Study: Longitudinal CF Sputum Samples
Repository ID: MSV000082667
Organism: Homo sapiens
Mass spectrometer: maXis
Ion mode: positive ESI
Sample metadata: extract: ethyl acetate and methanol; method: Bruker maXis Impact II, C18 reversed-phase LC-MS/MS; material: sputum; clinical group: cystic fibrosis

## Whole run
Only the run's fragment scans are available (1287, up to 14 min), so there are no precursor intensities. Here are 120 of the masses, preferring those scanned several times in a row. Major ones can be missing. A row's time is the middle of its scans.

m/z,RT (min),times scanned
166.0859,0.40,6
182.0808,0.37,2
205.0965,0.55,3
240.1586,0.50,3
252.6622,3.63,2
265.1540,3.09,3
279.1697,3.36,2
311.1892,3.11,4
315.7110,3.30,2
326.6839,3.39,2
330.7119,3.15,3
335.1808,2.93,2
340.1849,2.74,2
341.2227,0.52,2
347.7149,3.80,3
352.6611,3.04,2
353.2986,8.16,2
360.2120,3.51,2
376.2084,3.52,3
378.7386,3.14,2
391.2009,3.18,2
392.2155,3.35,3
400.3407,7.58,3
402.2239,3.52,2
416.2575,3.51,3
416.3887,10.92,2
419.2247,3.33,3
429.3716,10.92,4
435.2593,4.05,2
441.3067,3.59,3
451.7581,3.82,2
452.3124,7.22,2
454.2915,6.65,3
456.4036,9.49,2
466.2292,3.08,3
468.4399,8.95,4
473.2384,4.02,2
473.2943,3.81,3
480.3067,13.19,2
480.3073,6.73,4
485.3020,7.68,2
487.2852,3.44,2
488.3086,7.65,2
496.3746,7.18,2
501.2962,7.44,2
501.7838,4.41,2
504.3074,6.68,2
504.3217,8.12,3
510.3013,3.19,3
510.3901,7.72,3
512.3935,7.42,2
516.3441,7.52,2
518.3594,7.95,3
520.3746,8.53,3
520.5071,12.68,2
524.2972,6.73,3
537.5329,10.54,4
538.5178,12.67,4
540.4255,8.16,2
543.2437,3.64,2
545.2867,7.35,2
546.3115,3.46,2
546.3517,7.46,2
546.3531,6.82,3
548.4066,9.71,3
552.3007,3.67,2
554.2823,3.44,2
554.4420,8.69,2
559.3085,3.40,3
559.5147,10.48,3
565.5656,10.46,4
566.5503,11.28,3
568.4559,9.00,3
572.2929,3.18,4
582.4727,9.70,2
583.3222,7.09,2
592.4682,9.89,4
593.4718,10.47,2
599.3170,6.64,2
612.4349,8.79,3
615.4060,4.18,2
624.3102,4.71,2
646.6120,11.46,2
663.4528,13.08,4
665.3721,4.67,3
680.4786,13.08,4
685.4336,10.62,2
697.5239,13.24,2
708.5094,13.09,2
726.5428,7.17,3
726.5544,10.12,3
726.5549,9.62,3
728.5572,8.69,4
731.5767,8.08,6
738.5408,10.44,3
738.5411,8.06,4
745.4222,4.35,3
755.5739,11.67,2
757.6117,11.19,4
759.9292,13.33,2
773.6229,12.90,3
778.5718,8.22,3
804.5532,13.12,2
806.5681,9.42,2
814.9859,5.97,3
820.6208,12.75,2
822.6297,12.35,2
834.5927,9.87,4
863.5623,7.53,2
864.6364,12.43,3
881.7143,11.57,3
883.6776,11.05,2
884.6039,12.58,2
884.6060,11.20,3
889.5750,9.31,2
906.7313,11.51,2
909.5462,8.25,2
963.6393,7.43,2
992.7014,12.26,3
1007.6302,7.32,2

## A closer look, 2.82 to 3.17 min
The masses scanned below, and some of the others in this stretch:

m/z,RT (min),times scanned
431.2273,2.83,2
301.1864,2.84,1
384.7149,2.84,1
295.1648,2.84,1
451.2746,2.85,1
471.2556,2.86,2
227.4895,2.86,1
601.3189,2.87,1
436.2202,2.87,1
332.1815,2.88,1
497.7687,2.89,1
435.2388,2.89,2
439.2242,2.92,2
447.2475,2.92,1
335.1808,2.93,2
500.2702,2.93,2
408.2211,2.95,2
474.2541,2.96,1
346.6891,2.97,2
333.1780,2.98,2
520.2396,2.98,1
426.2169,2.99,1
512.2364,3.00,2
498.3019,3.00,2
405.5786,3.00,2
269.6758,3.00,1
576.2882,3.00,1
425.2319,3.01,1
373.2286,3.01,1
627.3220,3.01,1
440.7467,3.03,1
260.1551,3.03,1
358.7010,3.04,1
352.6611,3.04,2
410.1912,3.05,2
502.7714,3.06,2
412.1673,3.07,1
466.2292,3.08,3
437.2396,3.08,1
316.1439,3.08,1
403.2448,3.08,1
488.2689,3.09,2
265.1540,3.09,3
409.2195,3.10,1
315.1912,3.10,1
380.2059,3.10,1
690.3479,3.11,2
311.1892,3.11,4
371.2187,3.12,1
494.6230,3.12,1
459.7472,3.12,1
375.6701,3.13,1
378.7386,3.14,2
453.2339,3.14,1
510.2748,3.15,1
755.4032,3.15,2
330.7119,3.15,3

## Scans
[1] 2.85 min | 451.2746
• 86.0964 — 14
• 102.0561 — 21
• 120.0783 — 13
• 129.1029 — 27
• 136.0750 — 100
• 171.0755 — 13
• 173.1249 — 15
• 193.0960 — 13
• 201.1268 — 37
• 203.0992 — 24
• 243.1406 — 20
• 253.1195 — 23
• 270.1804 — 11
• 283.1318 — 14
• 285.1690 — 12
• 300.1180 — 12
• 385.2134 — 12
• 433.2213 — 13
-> Fragments with one fitting formula: 136.0750 C8H10NO+, 86.0964 C5H12N+. No formula scored well. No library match.

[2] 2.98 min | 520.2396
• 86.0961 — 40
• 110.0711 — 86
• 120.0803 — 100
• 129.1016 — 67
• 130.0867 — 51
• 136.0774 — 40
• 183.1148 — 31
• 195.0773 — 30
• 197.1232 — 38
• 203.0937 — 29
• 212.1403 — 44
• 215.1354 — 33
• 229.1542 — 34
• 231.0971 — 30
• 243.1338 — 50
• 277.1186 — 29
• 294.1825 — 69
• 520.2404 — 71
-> Fragments with one fitting formula: 129.1016 C6H13N2O+, 120.0803 C8H10N+, 110.0711 C5H8N3+, 86.0961 C5H12N+. No formula scored well. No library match.

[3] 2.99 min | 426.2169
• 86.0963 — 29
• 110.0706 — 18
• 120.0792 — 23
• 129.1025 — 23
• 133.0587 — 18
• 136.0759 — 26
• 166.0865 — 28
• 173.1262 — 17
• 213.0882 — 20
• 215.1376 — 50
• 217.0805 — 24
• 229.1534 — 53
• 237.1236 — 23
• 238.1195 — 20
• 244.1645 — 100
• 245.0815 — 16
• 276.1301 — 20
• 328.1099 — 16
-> Fragments with one fitting formula: 110.0706 C5H8N3+, 86.0963 C5H12N+. No formula scored well. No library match.

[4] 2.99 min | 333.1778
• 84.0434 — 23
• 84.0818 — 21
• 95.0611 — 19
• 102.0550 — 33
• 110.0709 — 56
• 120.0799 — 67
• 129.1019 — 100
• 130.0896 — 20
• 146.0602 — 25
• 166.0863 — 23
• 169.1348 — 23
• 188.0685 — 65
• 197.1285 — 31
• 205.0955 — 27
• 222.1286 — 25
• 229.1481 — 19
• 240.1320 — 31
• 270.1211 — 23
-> Best ion formula, uncertain: C16H26N2NaO4+. This scan alone may not settle the call. Estimated probability 0.74.
Peak formulas, by exact mass:
- 197.1285 C10H17N2O2+
- 188.0685 C9H11NNaO2+
- 166.0863 C9H12NO2+
- 146.0602 C9H8NO+
- 129.1019 C6H13N2O+
- 120.0799 C8H10N+
- 102.0550 C4H8NO2+
- 95.0611 C5H7N2+
- 84.0434 C4H6NO+

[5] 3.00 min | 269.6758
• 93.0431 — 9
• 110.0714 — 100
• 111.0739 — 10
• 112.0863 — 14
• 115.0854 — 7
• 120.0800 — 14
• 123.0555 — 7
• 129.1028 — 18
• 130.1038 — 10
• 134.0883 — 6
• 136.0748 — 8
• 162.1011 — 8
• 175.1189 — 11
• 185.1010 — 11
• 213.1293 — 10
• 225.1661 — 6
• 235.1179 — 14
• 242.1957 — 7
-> No formula scored well. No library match.

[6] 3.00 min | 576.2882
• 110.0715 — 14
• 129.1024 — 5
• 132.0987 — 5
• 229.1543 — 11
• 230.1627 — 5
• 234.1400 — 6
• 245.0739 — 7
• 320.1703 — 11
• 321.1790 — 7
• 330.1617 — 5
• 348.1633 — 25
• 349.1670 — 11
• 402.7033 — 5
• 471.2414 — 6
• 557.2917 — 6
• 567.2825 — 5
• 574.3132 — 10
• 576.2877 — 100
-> Fragments with one fitting formula: 129.1024 C6H13N2O+, 110.0715 C5H8N3+. No formula scored well. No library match.

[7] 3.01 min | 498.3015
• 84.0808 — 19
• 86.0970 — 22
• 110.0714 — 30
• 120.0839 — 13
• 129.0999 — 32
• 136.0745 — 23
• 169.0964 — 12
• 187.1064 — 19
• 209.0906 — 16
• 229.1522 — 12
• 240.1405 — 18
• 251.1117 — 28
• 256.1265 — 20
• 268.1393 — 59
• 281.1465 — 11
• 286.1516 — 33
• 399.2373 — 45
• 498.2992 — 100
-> Fragments with one fitting formula: 169.0964 C8H13N2O2+, 110.0714 C5H8N3+, 84.0808 C5H10N+. No formula scored well. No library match.

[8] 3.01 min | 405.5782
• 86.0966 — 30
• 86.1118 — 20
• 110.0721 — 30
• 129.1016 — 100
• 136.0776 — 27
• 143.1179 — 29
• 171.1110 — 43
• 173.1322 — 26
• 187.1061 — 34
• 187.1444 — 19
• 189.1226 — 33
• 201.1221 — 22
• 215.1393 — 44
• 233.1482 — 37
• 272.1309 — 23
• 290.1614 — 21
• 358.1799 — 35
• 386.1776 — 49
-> Fragments with one fitting formula: 173.1322 C13H17+, 143.1179 C7H15N2O+, 129.1016 C6H13N2O+, 86.0966 C5H12N+. No formula scored well. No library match.

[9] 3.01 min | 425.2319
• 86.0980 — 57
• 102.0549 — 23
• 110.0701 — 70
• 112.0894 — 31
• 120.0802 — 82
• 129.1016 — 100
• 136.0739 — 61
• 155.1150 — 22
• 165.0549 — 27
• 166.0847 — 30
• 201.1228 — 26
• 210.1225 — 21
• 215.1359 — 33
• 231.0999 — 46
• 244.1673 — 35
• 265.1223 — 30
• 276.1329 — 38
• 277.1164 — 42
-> Fragments with one fitting formula: 129.1016 C6H13N2O+, 120.0802 C8H10N+, 102.0549 C4H8NO2+. No formula scored well. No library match.

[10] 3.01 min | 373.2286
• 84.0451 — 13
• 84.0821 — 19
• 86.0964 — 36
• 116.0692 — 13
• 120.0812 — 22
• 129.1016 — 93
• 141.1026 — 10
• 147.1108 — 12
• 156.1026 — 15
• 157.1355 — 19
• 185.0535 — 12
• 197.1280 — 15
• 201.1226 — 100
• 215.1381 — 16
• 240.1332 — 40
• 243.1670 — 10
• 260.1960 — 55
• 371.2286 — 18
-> Fragments with one fitting formula: 129.1016 C6H13N2O+, 86.0964 C5H12N+. No formula scored well. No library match.

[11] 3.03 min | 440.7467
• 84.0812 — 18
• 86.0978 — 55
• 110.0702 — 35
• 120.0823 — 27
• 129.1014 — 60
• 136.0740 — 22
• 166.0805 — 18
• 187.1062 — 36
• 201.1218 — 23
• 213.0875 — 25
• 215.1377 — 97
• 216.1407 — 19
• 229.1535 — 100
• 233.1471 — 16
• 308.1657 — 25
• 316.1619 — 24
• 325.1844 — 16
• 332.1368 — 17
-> No formula scored well. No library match.

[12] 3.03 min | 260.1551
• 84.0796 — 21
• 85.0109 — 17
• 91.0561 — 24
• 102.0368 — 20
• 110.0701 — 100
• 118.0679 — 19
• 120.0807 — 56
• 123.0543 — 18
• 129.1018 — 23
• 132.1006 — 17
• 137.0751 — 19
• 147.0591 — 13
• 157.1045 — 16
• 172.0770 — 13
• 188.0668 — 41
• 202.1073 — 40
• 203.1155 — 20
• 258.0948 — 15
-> Fragments with one fitting formula: 129.1018 C6H13N2O+. No formula scored well. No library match.

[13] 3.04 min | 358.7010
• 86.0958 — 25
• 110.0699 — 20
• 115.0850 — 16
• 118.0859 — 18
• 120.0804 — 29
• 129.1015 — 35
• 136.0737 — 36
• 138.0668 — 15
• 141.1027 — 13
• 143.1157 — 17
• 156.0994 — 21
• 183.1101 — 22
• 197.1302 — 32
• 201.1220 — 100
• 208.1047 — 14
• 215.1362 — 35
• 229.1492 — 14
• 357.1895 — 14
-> Fragments with one fitting formula: 129.1015 C6H13N2O+, 120.0804 C8H10N+, 118.0859 C5H12NO2+, 86.0958 C5H12N+. No formula scored well. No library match.

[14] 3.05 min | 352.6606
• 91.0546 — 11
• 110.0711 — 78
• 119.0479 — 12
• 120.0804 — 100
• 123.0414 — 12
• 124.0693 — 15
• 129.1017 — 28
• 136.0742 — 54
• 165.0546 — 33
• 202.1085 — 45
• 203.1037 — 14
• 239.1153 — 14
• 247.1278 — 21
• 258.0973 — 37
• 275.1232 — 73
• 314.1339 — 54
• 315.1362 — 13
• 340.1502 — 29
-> Fragments with one fitting formula: 129.1017 C6H13N2O+, 120.0804 C8H10N+, 110.0711 C5H8N3+. No formula scored well. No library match.

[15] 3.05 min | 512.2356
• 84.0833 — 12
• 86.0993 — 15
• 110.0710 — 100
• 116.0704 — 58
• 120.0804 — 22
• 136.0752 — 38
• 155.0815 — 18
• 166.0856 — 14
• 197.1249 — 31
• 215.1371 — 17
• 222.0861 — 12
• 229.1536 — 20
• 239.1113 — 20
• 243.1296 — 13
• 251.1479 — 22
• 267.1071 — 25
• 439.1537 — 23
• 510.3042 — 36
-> Fragments with one fitting formula: 155.0815 C7H11N2O2+, 136.0752 C8H10NO+, 120.0804 C8H10N+, 116.0704 C5H10NO2+, 110.0710 C5H8N3+. No formula scored well. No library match.

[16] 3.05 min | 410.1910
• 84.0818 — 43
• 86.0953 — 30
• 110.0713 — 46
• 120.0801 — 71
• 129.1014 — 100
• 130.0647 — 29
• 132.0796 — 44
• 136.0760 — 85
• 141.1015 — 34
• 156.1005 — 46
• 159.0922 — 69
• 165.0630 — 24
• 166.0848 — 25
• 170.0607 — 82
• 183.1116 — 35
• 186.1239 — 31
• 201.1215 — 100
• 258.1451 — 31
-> Best ion formula, uncertain: C19H28N3O7+. Estimated probability 0.55.
Peak formulas, by exact mass:
- 258.1451 C11H20N3O4+
- 186.1239 C8H16N3O2+
- 183.1116 C9H15N2O2+
- 159.0922 C10H11N2+
- 141.1015 C7H13N2O+
- 136.0760 C8H10NO+
- 132.0796 C9H10N+
- 130.0647 C9H8N+
- 129.1014 C6H13N2O+
- 120.0801 C8H10N+
- 110.0713 C5H8N3+
- 86.0953 C5H12N+
Ranked candidates for C19H27N3O7 [M+H]+:
- Leu-Asp-Tyr, CC(C)CC(N)C(=O)NC(CC(=O)O)C(=O)NC(Cc1ccc(O)cc1)C(=O)O (15%)
- Asp-Leu-Tyr, CC(C)CC(NC(=O)C(N)CC(=O)O)C(=O)NC(Cc1ccc(O)cc1)C(=O)O (7%)
- Tyr-Asp-Leu, CC(C)CC(NC(=O)C(CC(=O)O)NC(=O)C(N)Cc1ccc(O)cc1)C(=O)O (6%)
- Tyr-Asp-Ile, CCC(C)C(NC(=O)C(CC(=O)O)NC(=O)C(N)Cc1ccc(O)cc1)C(=O)O (4%)
- Asp-Ile-Tyr, CCC(C)C(NC(=O)C(N)CC(=O)O)C(=O)NC(Cc1ccc(O)cc1)C(=O)O (4%)
- not listed (64%)

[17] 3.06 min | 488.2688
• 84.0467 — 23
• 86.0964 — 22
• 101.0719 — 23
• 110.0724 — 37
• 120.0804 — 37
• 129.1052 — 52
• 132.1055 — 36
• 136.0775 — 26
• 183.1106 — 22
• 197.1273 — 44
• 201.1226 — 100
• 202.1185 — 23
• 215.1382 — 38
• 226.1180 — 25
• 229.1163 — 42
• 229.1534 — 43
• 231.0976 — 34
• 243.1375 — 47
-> Ion C21H38N5O8+, likely [M+H]+ of C21H37N5O8; structure open. This scan alone may not settle the call. Estimated probability 0.75.
Peak formulas, by exact mass:
- 243.1375 C16H19O2+
- 231.0976 C9H15N2O5+
- 229.1534 C11H21N2O3+
- 229.1163 C8H15N5O3+•
- 226.1180 C10H16N3O3+
- 215.1382 C10H19N2O3+
- 202.1185 C8H16N3O3+
- 201.1226 C9H17N2O3+
- 197.1273 C10H17N2O2+
- 183.1106 C7H13N5O+•
- 120.0804 C8H10N+
- 86.0964 C5H12N+

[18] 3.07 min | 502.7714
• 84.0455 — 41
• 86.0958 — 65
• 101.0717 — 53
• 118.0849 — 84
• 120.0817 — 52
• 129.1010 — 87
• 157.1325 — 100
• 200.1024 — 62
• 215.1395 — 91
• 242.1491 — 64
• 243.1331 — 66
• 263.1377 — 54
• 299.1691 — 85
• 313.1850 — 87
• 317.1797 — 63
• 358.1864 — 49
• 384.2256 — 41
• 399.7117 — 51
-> Fragments with one fitting formula: 86.0958 C5H12N+. No formula scored well. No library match.

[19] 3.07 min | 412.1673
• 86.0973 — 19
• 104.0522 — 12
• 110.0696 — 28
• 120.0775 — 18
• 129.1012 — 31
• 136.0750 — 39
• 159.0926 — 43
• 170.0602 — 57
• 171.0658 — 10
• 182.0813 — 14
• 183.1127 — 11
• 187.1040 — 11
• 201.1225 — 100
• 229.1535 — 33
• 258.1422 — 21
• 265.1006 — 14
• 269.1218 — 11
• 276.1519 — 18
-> Fragments with one fitting formula: 136.0750 C8H10NO+. No formula scored well. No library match.

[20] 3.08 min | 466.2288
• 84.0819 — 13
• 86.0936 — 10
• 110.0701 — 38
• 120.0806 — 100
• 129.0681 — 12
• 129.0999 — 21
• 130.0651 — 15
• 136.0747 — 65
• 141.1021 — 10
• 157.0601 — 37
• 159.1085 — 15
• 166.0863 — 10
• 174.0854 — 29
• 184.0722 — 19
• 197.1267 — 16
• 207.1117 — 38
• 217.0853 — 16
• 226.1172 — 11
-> Ion C21H32N5O7+, likely [M+H]+ of C21H31N5O7; structure open. This scan alone may not settle the call. Estimated probability 0.79.
Peak formulas, by exact mass:
- 226.1172 C10H16N3O3+
- 217.0853 C13H13O3+
- 207.1117 C11H15N2O2+
- 197.1267 C8H15N5O+•
- 166.0863 C9H12NO2+
- 157.0601 C6H9N2O3+
- 141.1021 C7H13N2O+
- 136.0747 C8H10NO+
- 130.0651 C9H8N+
- 120.0806 C8H10N+
- 110.0701 C5H8N3+
Ranked candidates for C21H31N5O7 [M+H]+:
- CC(C)C(NC(=O)C(Cc1ccccc1)NC(=O)C(CO)NC(=O)C(N)CC(N)=O)C(=O)O (in silico) (11%)
- not listed (89%)

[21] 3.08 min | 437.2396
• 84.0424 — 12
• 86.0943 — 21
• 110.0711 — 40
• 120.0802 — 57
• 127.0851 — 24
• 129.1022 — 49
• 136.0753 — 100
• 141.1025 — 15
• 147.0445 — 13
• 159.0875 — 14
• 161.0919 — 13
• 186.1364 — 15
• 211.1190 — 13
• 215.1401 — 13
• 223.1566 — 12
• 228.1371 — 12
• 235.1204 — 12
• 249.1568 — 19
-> Fragments with one fitting formula: 161.0919 C6H13N2O3+, 136.0753 C8H10NO+, 129.1022 C6H13N2O+, 120.0802 C8H10N+, 110.0711 C5H8N3+. No formula scored well. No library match.

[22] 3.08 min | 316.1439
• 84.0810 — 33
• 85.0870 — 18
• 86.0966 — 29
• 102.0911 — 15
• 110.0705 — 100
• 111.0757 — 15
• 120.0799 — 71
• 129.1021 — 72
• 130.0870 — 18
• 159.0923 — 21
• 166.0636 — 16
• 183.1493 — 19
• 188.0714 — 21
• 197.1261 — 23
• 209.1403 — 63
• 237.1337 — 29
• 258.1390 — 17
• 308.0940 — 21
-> Fragments with one fitting formula: 129.1021 C6H13N2O+, 102.0911 C5H12NO+, 86.0966 C5H12N+, 84.0810 C5H10N+. No formula scored well. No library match.

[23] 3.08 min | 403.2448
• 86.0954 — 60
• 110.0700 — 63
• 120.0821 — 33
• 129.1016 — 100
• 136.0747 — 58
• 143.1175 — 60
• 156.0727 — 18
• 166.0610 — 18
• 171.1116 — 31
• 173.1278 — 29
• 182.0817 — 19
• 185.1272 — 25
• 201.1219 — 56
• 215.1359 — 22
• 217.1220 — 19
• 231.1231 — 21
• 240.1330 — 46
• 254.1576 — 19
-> Fragments with one fitting formula: 173.1278 C8H17N2O2+, 143.1175 C7H15N2O+, 129.1016 C6H13N2O+. No formula scored well. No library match.

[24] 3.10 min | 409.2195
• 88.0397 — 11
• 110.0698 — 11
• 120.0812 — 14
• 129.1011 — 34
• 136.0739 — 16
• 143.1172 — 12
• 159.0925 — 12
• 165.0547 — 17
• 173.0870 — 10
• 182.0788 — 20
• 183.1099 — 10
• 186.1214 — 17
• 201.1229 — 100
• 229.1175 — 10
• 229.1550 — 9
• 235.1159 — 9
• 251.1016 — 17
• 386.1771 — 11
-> Fragments with one fitting formula: 143.1172 C7H15N2O+. No formula scored well. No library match.

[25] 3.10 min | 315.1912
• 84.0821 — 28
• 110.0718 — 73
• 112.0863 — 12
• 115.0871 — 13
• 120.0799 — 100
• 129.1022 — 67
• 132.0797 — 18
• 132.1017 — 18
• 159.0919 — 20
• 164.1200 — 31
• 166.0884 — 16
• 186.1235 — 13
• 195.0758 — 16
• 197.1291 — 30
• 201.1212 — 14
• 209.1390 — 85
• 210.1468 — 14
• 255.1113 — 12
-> Best ion formula, uncertain: C15H27N2O5+. This scan alone may not settle the call. Estimated probability 0.72.
Peak formulas, by exact mass:
- 164.1200 C11H16O+•
- 159.0919 C10H11N2+
- 132.1017 C6H14NO2+
- 132.0797 C9H10N+
- 129.1022 C6H13N2O+
- 120.0799 C8H10N+
- 115.0871 C5H11N2O+

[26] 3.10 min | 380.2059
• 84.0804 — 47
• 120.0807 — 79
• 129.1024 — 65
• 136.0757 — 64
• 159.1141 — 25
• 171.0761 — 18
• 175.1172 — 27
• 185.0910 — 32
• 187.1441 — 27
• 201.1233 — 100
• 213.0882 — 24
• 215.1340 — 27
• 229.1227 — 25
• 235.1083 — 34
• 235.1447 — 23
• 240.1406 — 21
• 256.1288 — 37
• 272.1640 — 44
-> Fragments with one fitting formula: 171.0761 C7H11N2O3+, 136.0757 C8H10NO+, 129.1024 C6H13N2O+, 120.0807 C8H10N+, 84.0804 C5H10N+. No formula scored well. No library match.

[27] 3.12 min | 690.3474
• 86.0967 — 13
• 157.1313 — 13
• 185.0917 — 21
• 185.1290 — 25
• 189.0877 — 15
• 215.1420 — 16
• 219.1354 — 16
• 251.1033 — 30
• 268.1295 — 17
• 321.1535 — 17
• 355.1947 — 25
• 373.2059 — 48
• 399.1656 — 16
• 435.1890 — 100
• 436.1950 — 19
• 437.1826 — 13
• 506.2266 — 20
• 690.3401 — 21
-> Fragments with one fitting formula: 86.0967 C5H12N+. No formula scored well. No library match.

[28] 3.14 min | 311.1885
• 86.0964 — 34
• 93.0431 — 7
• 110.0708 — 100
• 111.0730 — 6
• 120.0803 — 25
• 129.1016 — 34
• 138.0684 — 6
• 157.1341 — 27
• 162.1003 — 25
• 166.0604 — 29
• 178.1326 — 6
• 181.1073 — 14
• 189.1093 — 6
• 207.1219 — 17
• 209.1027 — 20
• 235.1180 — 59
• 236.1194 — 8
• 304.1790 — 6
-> Fragments with one fitting formula: 129.1016 C6H13N2O+, 120.0803 C8H10N+, 110.0708 C5H8N3+, 86.0964 C5H12N+. No formula scored well. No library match.

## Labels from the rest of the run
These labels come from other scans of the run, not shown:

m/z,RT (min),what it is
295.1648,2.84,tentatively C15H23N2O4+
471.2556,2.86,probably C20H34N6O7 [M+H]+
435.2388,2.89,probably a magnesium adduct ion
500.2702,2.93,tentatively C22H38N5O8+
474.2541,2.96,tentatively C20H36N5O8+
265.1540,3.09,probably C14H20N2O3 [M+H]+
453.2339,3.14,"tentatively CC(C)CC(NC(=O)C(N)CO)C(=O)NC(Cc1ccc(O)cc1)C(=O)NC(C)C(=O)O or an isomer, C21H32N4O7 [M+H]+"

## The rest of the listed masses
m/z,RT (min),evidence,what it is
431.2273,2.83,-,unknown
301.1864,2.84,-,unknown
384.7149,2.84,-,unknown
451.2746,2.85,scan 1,unknown
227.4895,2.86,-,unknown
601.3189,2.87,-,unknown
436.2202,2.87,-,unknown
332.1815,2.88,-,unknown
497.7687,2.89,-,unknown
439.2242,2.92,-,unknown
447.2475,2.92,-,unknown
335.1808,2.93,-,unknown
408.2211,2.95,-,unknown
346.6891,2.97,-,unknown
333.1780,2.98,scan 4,tentatively C16H26N2NaO4+
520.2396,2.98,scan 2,unknown
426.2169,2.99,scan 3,unknown
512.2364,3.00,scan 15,unknown
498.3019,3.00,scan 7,unknown
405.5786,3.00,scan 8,unknown
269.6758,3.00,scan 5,unknown
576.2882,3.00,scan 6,unknown
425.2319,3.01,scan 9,unknown
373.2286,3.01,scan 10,unknown
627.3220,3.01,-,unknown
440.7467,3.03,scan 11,unknown
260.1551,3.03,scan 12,unknown
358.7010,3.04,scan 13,unknown
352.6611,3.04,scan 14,unknown
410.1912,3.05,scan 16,tentatively C19H28N3O7+
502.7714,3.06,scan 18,unknown
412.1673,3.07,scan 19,unknown
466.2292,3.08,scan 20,probably C21H31N5O7 [M+H]+
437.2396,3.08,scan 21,unknown
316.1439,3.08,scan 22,unknown
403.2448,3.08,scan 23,unknown
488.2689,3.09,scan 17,probably C21H37N5O8 [M+H]+
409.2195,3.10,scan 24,unknown
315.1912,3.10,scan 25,tentatively C15H27N2O5+
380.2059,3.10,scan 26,unknown
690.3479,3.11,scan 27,unknown
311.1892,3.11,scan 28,unknown
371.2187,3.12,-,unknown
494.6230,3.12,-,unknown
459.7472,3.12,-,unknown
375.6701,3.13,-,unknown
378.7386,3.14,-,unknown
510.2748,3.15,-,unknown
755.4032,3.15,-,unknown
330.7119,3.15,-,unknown